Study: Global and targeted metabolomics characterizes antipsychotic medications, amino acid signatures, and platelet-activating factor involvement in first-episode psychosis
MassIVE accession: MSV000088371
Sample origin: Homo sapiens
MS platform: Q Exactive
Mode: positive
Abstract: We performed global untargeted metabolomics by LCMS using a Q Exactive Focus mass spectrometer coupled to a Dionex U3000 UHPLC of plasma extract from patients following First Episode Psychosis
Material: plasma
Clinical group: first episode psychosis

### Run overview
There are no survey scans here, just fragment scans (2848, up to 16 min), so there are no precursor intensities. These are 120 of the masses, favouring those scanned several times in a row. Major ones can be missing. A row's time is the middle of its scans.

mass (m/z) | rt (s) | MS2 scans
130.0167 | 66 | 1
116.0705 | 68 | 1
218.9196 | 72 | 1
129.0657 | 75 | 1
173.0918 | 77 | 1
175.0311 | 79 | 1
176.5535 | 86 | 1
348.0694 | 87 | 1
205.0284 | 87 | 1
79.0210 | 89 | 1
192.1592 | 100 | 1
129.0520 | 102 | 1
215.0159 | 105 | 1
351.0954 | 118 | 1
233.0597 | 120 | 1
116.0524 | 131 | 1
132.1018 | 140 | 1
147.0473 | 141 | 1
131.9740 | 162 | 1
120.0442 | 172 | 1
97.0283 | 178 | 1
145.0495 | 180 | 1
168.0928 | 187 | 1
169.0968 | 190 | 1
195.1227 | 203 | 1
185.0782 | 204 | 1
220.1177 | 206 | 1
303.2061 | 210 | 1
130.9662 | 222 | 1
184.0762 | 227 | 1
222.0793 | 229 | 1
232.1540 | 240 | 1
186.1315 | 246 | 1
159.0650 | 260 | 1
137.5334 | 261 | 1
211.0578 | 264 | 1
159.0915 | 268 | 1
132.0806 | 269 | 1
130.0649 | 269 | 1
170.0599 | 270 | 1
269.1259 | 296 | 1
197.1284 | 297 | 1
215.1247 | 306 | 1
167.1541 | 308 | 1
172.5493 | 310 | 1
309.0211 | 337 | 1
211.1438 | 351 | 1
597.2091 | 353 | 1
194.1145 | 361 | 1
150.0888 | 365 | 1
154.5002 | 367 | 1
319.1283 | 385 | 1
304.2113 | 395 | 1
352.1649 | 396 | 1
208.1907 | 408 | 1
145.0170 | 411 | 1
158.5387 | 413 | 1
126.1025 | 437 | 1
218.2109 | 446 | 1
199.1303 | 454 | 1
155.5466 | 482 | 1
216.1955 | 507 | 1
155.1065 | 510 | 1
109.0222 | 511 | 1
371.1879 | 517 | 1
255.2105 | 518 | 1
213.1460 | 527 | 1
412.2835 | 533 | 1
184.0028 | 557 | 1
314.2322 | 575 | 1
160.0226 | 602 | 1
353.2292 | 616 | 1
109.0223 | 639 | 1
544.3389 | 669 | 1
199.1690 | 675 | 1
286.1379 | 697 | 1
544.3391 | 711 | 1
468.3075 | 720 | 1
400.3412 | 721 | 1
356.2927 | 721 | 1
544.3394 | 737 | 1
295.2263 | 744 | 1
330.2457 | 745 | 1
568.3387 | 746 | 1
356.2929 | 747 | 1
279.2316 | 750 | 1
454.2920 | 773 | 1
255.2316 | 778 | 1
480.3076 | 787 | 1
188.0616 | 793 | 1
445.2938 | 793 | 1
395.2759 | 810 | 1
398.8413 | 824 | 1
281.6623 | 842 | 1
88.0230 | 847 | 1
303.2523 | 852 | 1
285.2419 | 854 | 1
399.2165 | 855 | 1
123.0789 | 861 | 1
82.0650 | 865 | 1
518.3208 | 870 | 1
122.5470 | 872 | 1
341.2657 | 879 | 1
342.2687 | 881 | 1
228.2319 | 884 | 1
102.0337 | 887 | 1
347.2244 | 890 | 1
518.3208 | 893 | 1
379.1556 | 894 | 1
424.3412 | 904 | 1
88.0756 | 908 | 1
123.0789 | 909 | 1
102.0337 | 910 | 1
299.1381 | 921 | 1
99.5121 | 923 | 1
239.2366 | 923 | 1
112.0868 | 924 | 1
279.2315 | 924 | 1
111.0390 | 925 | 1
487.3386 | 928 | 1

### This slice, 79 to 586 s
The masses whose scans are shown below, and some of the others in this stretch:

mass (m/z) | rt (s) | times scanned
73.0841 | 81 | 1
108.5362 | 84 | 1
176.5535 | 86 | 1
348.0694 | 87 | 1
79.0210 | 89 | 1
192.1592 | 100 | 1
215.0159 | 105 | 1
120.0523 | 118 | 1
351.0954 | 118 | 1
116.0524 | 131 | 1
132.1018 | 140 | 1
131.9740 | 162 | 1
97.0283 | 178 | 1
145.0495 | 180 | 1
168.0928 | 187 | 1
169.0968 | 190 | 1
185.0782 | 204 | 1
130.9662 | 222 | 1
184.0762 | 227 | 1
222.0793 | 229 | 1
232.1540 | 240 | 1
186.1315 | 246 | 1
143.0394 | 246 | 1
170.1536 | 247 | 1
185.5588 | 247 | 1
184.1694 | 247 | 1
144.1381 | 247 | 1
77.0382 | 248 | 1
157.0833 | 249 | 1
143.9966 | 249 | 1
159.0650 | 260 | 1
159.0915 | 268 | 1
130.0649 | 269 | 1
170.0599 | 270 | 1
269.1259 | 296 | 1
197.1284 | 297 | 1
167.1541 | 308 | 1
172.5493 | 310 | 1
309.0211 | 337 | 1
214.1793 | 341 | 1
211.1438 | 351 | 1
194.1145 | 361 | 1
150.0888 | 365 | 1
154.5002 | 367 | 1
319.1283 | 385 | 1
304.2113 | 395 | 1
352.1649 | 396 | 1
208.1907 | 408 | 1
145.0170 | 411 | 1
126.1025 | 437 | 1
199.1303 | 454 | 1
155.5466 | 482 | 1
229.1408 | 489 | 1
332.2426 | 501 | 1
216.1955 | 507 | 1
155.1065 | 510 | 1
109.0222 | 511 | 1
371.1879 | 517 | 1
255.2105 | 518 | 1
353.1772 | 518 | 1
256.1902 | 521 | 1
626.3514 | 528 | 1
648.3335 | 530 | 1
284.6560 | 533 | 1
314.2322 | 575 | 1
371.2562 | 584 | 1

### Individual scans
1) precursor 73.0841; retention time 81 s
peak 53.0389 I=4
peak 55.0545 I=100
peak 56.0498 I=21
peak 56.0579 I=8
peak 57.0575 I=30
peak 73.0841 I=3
Ion C4H10N+, likely [M+H]+ of C4H9N; structure open. What was isolated is the M+1 isotope of that ion. (p = 0.85)

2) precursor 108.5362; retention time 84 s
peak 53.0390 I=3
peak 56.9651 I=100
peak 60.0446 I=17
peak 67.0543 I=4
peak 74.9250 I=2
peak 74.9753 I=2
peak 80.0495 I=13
No annotation.

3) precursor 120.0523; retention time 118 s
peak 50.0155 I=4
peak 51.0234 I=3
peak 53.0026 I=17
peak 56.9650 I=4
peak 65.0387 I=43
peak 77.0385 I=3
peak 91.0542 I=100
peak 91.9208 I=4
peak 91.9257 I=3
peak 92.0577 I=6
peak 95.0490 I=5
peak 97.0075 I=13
Tentative composition C8H7O+. What was isolated is the M+1 isotope of that ion. (p = 0.90)

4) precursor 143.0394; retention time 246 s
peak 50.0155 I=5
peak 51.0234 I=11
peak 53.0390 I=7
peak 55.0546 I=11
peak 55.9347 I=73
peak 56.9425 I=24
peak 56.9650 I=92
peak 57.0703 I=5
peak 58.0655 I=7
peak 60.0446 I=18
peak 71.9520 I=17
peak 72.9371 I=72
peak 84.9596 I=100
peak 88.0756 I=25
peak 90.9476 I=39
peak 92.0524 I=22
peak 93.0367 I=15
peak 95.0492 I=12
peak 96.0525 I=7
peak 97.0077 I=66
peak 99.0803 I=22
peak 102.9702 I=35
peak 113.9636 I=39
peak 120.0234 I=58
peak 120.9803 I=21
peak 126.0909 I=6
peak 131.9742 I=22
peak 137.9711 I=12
Low-mass fragments fit 95.0492 C6H7O+, 51.0234 C4H3+.

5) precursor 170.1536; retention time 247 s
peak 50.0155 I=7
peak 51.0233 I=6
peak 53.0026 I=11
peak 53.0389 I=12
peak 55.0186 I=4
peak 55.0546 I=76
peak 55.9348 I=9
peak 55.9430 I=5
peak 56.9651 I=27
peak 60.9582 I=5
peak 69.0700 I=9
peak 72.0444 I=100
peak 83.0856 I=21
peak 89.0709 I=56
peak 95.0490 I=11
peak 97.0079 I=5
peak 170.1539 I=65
Ion C10H20NO+, likely [M+H]+ of C10H19NO; structure open. (p = 0.80).
Fragment ions: m/z 170.1539 C10H20NO+ precursor | m/z 83.0856 C6H11+ (C4H9NO lost) | m/z 72.0444 C3H6NO+ (C7H14 lost) | m/z 69.0700 C5H9+ | m/z 55.0546 C4H7+ | m/z 53.0389 C4H5+ | m/z 53.0026 C3HO+ | m/z 51.0233 C4H3+

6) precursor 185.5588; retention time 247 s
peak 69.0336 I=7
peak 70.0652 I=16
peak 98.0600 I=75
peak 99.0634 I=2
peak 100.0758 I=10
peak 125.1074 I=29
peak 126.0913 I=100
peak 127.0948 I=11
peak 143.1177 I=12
Unknown.

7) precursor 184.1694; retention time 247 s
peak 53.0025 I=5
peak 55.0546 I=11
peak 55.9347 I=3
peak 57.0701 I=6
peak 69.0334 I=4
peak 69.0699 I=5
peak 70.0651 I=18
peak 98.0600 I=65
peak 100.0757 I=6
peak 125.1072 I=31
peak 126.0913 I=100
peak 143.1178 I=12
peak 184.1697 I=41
Ion C11H22NO+, likely [M+H]+ of C11H21NO; structure open. (p = 0.83).
Fragment ions: m/z 184.1697 C11H22NO+ precursor | m/z 126.0913 C7H12NO+ (C4H10 lost) | m/z 100.0757 C5H10NO+ (C6H12 lost) | m/z 98.0600 C5H8NO+ (C6H14 lost) | m/z 70.0651 C4H8N+ | m/z 69.0699 C5H9+ | m/z 69.0334 C4H5O+ | m/z 57.0701 C4H9+ | m/z 55.0546 C4H7+ | m/z 53.0025 C3HO+

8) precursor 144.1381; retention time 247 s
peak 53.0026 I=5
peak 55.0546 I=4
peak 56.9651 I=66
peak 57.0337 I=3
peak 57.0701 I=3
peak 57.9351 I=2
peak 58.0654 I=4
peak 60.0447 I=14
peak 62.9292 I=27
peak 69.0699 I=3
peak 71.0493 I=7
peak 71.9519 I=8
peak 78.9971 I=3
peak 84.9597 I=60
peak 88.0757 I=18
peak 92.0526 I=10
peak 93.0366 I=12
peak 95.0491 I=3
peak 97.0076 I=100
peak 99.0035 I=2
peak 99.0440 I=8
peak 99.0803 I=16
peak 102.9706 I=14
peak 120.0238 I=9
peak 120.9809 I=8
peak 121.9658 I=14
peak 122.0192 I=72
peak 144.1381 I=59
The ion is C8H18NO+. This scan alone may not settle the call. Some main peaks are unassigned, so the spectrum may be mixed.

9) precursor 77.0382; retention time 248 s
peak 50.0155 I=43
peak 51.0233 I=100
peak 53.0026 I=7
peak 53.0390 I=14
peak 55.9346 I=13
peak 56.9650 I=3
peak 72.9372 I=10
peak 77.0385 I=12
Tentatively Phenol, Oc1ccccc1 (C6H6O, [M+H-H2O]+). (p = 0.68).
Ranked candidates for C6H6O [M+H-H2O]+: 68% Phenol, Oc1ccccc1 | 32% none of these
Fragment ions: m/z 77.0385 C6H5+ precursor | m/z 51.0233 C4H3+ (C2H2 lost) | m/z 50.0155 C4H2+•

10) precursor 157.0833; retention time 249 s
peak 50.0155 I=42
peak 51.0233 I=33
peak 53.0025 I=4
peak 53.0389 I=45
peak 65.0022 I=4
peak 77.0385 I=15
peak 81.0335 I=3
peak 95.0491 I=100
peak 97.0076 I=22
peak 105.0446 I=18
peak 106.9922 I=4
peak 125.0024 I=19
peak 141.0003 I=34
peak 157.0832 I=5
Tentative composition C6H14NaO3+. This spectrum alone may not be enough to confirm it.

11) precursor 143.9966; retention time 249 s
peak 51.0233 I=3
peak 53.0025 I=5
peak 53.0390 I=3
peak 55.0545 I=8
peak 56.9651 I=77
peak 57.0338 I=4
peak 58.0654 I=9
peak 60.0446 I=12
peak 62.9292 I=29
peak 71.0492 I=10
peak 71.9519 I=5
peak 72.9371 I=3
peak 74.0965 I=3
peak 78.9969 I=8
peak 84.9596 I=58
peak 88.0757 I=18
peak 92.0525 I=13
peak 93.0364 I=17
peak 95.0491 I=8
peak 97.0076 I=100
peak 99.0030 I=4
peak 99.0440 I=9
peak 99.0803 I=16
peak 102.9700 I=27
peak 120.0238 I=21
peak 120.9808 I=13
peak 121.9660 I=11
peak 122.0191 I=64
Not annotated.

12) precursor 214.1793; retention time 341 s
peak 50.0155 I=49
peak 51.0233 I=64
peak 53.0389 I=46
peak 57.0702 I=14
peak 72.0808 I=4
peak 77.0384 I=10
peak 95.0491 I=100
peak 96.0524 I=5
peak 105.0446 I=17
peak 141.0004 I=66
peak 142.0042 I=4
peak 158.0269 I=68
Low-mass fragments fit 57.0702 C4H9+, 53.0389 C4H5+.

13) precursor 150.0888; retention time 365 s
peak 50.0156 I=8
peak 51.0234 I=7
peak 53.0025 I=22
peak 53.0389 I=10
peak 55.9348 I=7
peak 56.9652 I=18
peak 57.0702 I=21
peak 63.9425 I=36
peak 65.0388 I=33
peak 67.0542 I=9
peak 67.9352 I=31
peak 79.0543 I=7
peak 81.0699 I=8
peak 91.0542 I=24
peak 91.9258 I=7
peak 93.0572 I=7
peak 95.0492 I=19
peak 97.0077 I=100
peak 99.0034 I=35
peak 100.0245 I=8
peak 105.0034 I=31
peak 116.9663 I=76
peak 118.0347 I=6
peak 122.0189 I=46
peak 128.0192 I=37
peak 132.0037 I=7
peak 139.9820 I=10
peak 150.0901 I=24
The ion is C7H13NNaO+. Another ion of the same compound would help confirm this. Some main peaks are unassigned, so the spectrum may be mixed.

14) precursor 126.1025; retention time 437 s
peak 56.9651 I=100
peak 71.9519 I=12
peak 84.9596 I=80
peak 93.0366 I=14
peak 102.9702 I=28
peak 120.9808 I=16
Tentative composition C6H12N3+. This spectrum alone may not be enough to confirm it. Some main peaks are unassigned, so the spectrum may be mixed.

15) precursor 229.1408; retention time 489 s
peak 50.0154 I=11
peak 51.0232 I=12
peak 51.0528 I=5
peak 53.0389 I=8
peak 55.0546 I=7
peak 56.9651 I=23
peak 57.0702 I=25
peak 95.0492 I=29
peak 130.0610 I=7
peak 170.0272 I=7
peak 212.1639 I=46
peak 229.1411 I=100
Low-mass fragments fit 57.0702 C4H9+.

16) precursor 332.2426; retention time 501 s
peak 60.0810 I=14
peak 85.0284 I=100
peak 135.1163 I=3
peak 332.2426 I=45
Tentatively the lipid CAR 10:0;O (C17H33NO5, [M+H]+). (p = 0.53).
Fragment ions: m/z 332.2426 C17H34NO5+ precursor | m/z 85.0284 C4H5O2+ | m/z 60.0810 C3H10N+

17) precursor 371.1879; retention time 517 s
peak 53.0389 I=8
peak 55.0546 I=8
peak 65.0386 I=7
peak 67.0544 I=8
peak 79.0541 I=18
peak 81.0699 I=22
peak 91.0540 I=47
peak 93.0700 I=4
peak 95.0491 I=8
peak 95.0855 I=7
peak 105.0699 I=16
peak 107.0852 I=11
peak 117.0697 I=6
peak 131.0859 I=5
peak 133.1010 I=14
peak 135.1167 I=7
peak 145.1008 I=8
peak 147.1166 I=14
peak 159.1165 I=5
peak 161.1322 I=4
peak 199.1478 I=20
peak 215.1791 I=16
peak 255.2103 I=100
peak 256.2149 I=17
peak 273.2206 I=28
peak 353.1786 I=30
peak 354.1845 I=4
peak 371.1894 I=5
The ion is C19H31O5S+. (p = 1.00).
Fragment ions: m/z 371.1894 C19H31O5S+ precursor | m/z 353.1786 C19H29O4S+ (H2O lost) | m/z 273.2206 C19H29O+ (H2O4S lost) | m/z 215.1791 C16H23+ | m/z 199.1478 C15H19+ | m/z 161.1322 C12H17+ | m/z 159.1165 C12H15+ | m/z 147.1166 C11H15+ | m/z 145.1008 C11H13+ | m/z 135.1167 C10H15+ | m/z 133.1010 C10H13+ | m/z 131.0859 C10H11+ | m/z 117.0697 C9H9+ | m/z 107.0852 C8H11+ | m/z 105.0699 C8H9+ | m/z 95.0855 C7H11+ | m/z 95.0491 C6H7O+ | m/z 93.0700 C7H9+ | m/z 91.0540 C7H7+ | m/z 81.0699 C6H9+ | m/z 79.0541 C6H7+ | m/z 67.0544 C5H7+ | m/z 65.0386 C5H5+ | m/z 55.0546 C4H7+ | m/z 53.0389 C4H5+

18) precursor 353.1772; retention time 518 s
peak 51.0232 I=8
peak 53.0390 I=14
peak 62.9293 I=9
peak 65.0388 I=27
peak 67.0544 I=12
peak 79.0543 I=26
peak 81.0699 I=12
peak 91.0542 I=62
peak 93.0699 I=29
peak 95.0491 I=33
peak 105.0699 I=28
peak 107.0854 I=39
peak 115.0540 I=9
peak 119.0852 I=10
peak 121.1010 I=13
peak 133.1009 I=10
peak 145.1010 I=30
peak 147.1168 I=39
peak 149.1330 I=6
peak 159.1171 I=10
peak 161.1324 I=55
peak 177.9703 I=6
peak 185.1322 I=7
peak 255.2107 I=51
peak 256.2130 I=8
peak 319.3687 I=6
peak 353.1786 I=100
Tentative composition C19H29O4S+. (p = 0.69).
Ranked candidates: 22% CC12C=CCC1C1CC=C3CC(OS(=O)(=O)O)CCC3(C)C1CC2 as [M+H]+ | 8% epiandrosterone sulfate, CC12CCC3C(CCC4CC(OS(=O)(=O)O)CCC43C)C1CCC2=O as [M+H-H2O]+ | 6% CC12CCC3C(CC=C4CC(S(=O)(=O)O)CCC43C)C1CCC2=O as [M+H]+ | 3% CC1=C2CCC3C(CC=C4CC(OS(=O)(=O)O)CCC43C)C2CC1 as [M+H]+ (in silico) | 61% none of these
Fragment ions: m/z 353.1786 C19H29O4S+ precursor | m/z 255.2107 C19H27+ (H2O4S lost) | m/z 185.1322 C14H17+ | m/z 161.1324 C12H17+ | m/z 159.1171 C12H15+ | m/z 149.1330 C11H17+ | m/z 147.1168 C11H15+ | m/z 145.1010 C11H13+ | m/z 133.1009 C10H13+ | m/z 121.1010 C9H13+ | m/z 119.0852 C9H11+ | m/z 115.0540 C9H7+ | m/z 107.0854 C8H11+ | m/z 105.0699 C8H9+ | m/z 95.0491 C6H7O+ | m/z 93.0699 C7H9+ | m/z 91.0542 C7H7+ | m/z 81.0699 C6H9+ | m/z 79.0543 C6H7+ | m/z 67.0544 C5H7+ | m/z 65.0388 C5H5+ | m/z 53.0390 C4H5+ | m/z 51.0232 C4H3+

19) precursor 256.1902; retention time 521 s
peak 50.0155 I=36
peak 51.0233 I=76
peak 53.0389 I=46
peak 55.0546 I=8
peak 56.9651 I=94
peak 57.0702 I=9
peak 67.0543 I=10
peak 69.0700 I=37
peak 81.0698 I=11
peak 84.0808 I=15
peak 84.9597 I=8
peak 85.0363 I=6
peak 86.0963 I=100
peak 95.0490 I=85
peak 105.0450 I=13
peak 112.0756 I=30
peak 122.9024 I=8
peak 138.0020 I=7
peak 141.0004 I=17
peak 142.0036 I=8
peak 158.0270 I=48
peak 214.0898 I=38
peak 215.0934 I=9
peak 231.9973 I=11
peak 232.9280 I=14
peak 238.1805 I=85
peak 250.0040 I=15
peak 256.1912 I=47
Ion C14H26NO3+, likely [M+H]+ of C14H25NO3; structure open. (p = 0.87).
Ranked candidates for C14H25NO3 [M+H]+: 17% O=C(O)CCCCCCCC(=O)N1CCCCC1 (in silico) | 83% none of these
Fragment ions: m/z 256.1912 C14H26NO3+ precursor | m/z 238.1805 C14H24NO2+ (H2O lost) | m/z 112.0756 C6H10NO+ | m/z 95.0490 C6H7O+ | m/z 86.0963 C5H12N+ | m/z 84.0808 C5H10N+ | m/z 81.0698 C6H9+ | m/z 69.0700 C5H9+ | m/z 67.0543 C5H7+ | m/z 57.0702 C4H9+ | m/z 55.0546 C4H7+ | m/z 53.0389 C4H5+ | m/z 51.0233 C4H3+ | m/z 50.0155 C4H2+•

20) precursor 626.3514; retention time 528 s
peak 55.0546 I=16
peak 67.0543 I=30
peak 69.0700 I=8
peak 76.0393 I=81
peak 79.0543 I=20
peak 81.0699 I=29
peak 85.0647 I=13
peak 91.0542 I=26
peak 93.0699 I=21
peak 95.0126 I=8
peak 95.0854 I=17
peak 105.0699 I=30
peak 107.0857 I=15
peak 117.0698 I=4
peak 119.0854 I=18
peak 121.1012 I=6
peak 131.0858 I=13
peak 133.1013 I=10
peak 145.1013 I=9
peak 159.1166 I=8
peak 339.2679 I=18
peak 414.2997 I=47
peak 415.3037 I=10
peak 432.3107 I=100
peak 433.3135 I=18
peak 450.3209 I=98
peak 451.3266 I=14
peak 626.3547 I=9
Tentatively Glycochenodeoxycholic acid 3-glucuronide, CC(CCC(=O)NCC(=O)O)C1CCC2C3C(O)CC4CC(OC5OC(C(=O)O)C(O)C(O)C5O)CCC4(C)C3CCC12C or a related isomer (C32H51NO11, [M+H]+). (p = 0.52). Likely class: Steroids and steroid derivatives.
Ranked candidates for C32H51NO11 [M+H]+: 30% Glycochenodeoxycholic acid 3-glucuronide, CC(CCC(=O)NCC(=O)O)C1CCC2C3C(O)CC4CC(OC5OC(C(=O)O)C(O)C(O)C5O)CCC4(C)C3CCC12C | 4% CC(CCC(=O)NCC(=O)O)C1CCC2C3CCC4CC(OC5OC(C(=O)O)C(O)C(O)C5O)CCC4(C)C3CC(O)C12C (in silico) | 66% none of these
Fragment ions: m/z 626.3547 C32H52NO11+ precursor | m/z 450.3209 C26H44NO5+ | m/z 432.3107 C26H42NO4+ | m/z 414.2997 C26H40NO3+ | m/z 339.2679 C24H35O+ | m/z 159.1166 C12H15+ | m/z 145.1013 C11H13+ | m/z 133.1013 C10H13+ | m/z 131.0858 C10H11+ | m/z 121.1012 C9H13+ | m/z 119.0854 C9H11+ | m/z 117.0698 C9H9+ | m/z 107.0857 C8H11+ | m/z 105.0699 C8H9+ | m/z 95.0854 C7H11+ | m/z 95.0126 C5H3O2+ | m/z 93.0699 C7H9+ | m/z 91.0542 C7H7+ | m/z 85.0647 C5H9O+ | m/z 81.0699 C6H9+ | m/z 79.0543 C6H7+ | m/z 76.0393 C2H6NO2+ | m/z 69.0700 C5H9+ | m/z 67.0543 C5H7+ | m/z 55.0546 C4H7+

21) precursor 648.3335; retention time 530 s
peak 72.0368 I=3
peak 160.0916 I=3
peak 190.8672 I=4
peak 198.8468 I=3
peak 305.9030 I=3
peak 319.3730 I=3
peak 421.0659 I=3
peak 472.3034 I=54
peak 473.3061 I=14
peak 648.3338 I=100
Comes out with scan 20, and the two masses fit one molecule, C32H51NO11, as [M+H]+ there and [M+Na]+ here. Tentatively Glycochenodeoxycholic acid 3-glucuronide, CC(CCC(=O)NCC(=O)O)C1CCC2C3C(O)CC4CC(OC5OC(C(=O)O)C(O)C(O)C5O)CCC4(C)C3CCC12C or a related isomer (C32H51NO11, [M+Na]+). (p = 0.51). Likely class: Steroids and steroid derivatives. Another ion of the same compound would help confirm this.
Fragment ions: m/z 648.3338 C32H51NNaO11+ precursor | m/z 472.3034 C26H43NNaO5+

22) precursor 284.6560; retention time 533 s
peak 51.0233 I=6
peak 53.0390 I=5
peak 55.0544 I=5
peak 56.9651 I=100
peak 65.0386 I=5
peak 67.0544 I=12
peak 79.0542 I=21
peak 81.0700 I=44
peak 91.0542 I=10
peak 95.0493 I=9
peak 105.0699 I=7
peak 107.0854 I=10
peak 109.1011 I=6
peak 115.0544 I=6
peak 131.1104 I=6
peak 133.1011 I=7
Low-mass fragments fit 81.0700 C6H9+, 79.0542 C6H7+, 67.0544 C5H7+, 55.0544 C4H7+, 53.0390 C4H5+, 51.0233 C4H3+.

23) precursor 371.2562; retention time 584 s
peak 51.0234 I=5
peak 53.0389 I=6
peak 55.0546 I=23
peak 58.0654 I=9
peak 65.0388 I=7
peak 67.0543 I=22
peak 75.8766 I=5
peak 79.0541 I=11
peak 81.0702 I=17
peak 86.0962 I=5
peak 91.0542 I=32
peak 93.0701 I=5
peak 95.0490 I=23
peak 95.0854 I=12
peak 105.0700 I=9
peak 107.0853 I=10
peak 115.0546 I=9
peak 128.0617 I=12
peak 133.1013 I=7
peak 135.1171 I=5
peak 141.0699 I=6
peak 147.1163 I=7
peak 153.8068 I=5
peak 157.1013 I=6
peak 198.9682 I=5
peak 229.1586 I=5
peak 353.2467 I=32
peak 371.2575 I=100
Precursor loses H2O to 353.2467. Low-mass fragments fit 157.1013 C12H13+, 147.1163 C11H15+, 141.0699 C11H9+, 135.1171 C10H15+, 133.1013 C10H13+, 115.0546 C9H7+, 107.0853 C8H11+, 105.0700 C8H9+, 95.0854 C7H11+, 95.0490 C6H7O+, 93.0701 C7H9+, 91.0542 C7H7+, 86.0962 C5H12N+, 81.0702 C6H9+, 79.0541 C6H7+, 67.0543 C5H7+, 65.0388 C5H5+, 58.0654 C3H8N+, 55.0546 C4H7+, 53.0389 C4H5+, 51.0234 C4H3+. Commonly read as 91.0542 (benzyl or tropylium), 86.0962 (leucine or isoleucine immonium), though other structures fit.

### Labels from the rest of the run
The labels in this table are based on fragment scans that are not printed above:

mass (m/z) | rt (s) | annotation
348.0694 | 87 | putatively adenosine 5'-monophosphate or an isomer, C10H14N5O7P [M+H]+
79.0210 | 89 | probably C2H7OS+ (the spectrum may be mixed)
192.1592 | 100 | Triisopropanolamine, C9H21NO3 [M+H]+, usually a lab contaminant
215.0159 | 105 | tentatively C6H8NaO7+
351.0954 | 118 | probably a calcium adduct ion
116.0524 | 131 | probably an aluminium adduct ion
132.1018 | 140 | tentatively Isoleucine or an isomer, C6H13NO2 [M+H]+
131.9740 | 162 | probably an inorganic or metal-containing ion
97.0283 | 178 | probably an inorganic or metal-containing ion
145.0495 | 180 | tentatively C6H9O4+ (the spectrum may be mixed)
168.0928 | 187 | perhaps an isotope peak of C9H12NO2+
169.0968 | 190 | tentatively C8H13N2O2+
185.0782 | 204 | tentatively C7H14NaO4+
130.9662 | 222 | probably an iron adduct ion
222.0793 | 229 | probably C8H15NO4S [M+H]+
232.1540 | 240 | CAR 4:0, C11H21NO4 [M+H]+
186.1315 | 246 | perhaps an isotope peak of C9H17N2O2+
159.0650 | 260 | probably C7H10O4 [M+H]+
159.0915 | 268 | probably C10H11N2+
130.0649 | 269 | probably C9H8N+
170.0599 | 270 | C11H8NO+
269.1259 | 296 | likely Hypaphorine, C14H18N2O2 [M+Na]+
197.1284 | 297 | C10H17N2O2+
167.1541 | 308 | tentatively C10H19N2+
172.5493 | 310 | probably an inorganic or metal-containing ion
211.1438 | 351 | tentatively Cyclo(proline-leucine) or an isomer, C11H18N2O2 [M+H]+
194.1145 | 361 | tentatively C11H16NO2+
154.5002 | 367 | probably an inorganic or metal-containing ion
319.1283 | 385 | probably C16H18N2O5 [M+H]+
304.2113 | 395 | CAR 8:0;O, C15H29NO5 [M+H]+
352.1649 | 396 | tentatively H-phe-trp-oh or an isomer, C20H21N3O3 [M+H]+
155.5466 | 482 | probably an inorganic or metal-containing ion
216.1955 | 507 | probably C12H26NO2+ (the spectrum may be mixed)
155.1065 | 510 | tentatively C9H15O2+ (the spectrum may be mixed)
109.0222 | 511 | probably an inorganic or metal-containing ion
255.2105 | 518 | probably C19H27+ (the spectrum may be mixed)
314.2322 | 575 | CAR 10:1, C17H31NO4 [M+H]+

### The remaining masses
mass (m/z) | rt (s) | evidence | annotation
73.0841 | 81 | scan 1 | perhaps an isotope peak of C4H10N+
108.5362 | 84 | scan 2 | unlabelled
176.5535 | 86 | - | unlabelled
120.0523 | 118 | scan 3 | perhaps an isotope peak of C8H7O+
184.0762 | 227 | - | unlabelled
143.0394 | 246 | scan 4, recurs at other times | unlabelled (perhaps background, or a peak's tail)
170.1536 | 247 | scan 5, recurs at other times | probably C10H19NO [M+H]+ (perhaps background, or a peak's tail)
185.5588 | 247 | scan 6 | unlabelled
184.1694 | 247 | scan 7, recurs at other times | probably C11H21NO [M+H]+ (perhaps background, or a peak's tail)
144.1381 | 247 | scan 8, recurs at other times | probably C8H18NO+ (the spectrum may be mixed) (perhaps background, or a peak's tail)
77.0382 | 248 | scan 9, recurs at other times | tentatively Phenol, C6H6O [M+H-H2O]+ (perhaps background, or a peak's tail)
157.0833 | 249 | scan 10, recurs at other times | tentatively C6H14NaO3+ (perhaps background, or a peak's tail)
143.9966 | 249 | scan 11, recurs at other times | unlabelled (perhaps background, or a peak's tail)
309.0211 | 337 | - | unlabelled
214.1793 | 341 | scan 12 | unlabelled
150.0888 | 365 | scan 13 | probably C7H13NNaO+ (the spectrum may be mixed)
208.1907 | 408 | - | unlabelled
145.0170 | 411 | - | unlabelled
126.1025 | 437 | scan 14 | tentatively C6H12N3+ (the spectrum may be mixed)
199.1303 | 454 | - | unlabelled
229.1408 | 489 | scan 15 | unlabelled
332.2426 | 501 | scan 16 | tentatively CAR 10:0;O, C17H33NO5 [M+H]+
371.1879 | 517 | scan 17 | C19H31O5S+
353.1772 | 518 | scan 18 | tentatively C19H29O4S+
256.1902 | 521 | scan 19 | probably C14H25NO3 [M+H]+
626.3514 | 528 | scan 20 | tentatively Glycochenodeoxycholic acid 3-glucuronide or an isomer, C32H51NO11 [M+H]+
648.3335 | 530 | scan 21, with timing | probably [M+Na]+ of the molecule that gives 626.3514 (tentatively Glycochenodeoxycholic acid 3-glucuronide or an isomer)
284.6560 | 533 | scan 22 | unlabelled
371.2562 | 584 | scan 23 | unlabelled

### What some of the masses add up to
- At 528 s, 2 masses probably come from one molecule, tentatively Glycochenodeoxycholic acid 3-glucuronide or an isomer (C32H51NO11): 626.3514 [M+H]+ and 648.3335 [M+Na]+.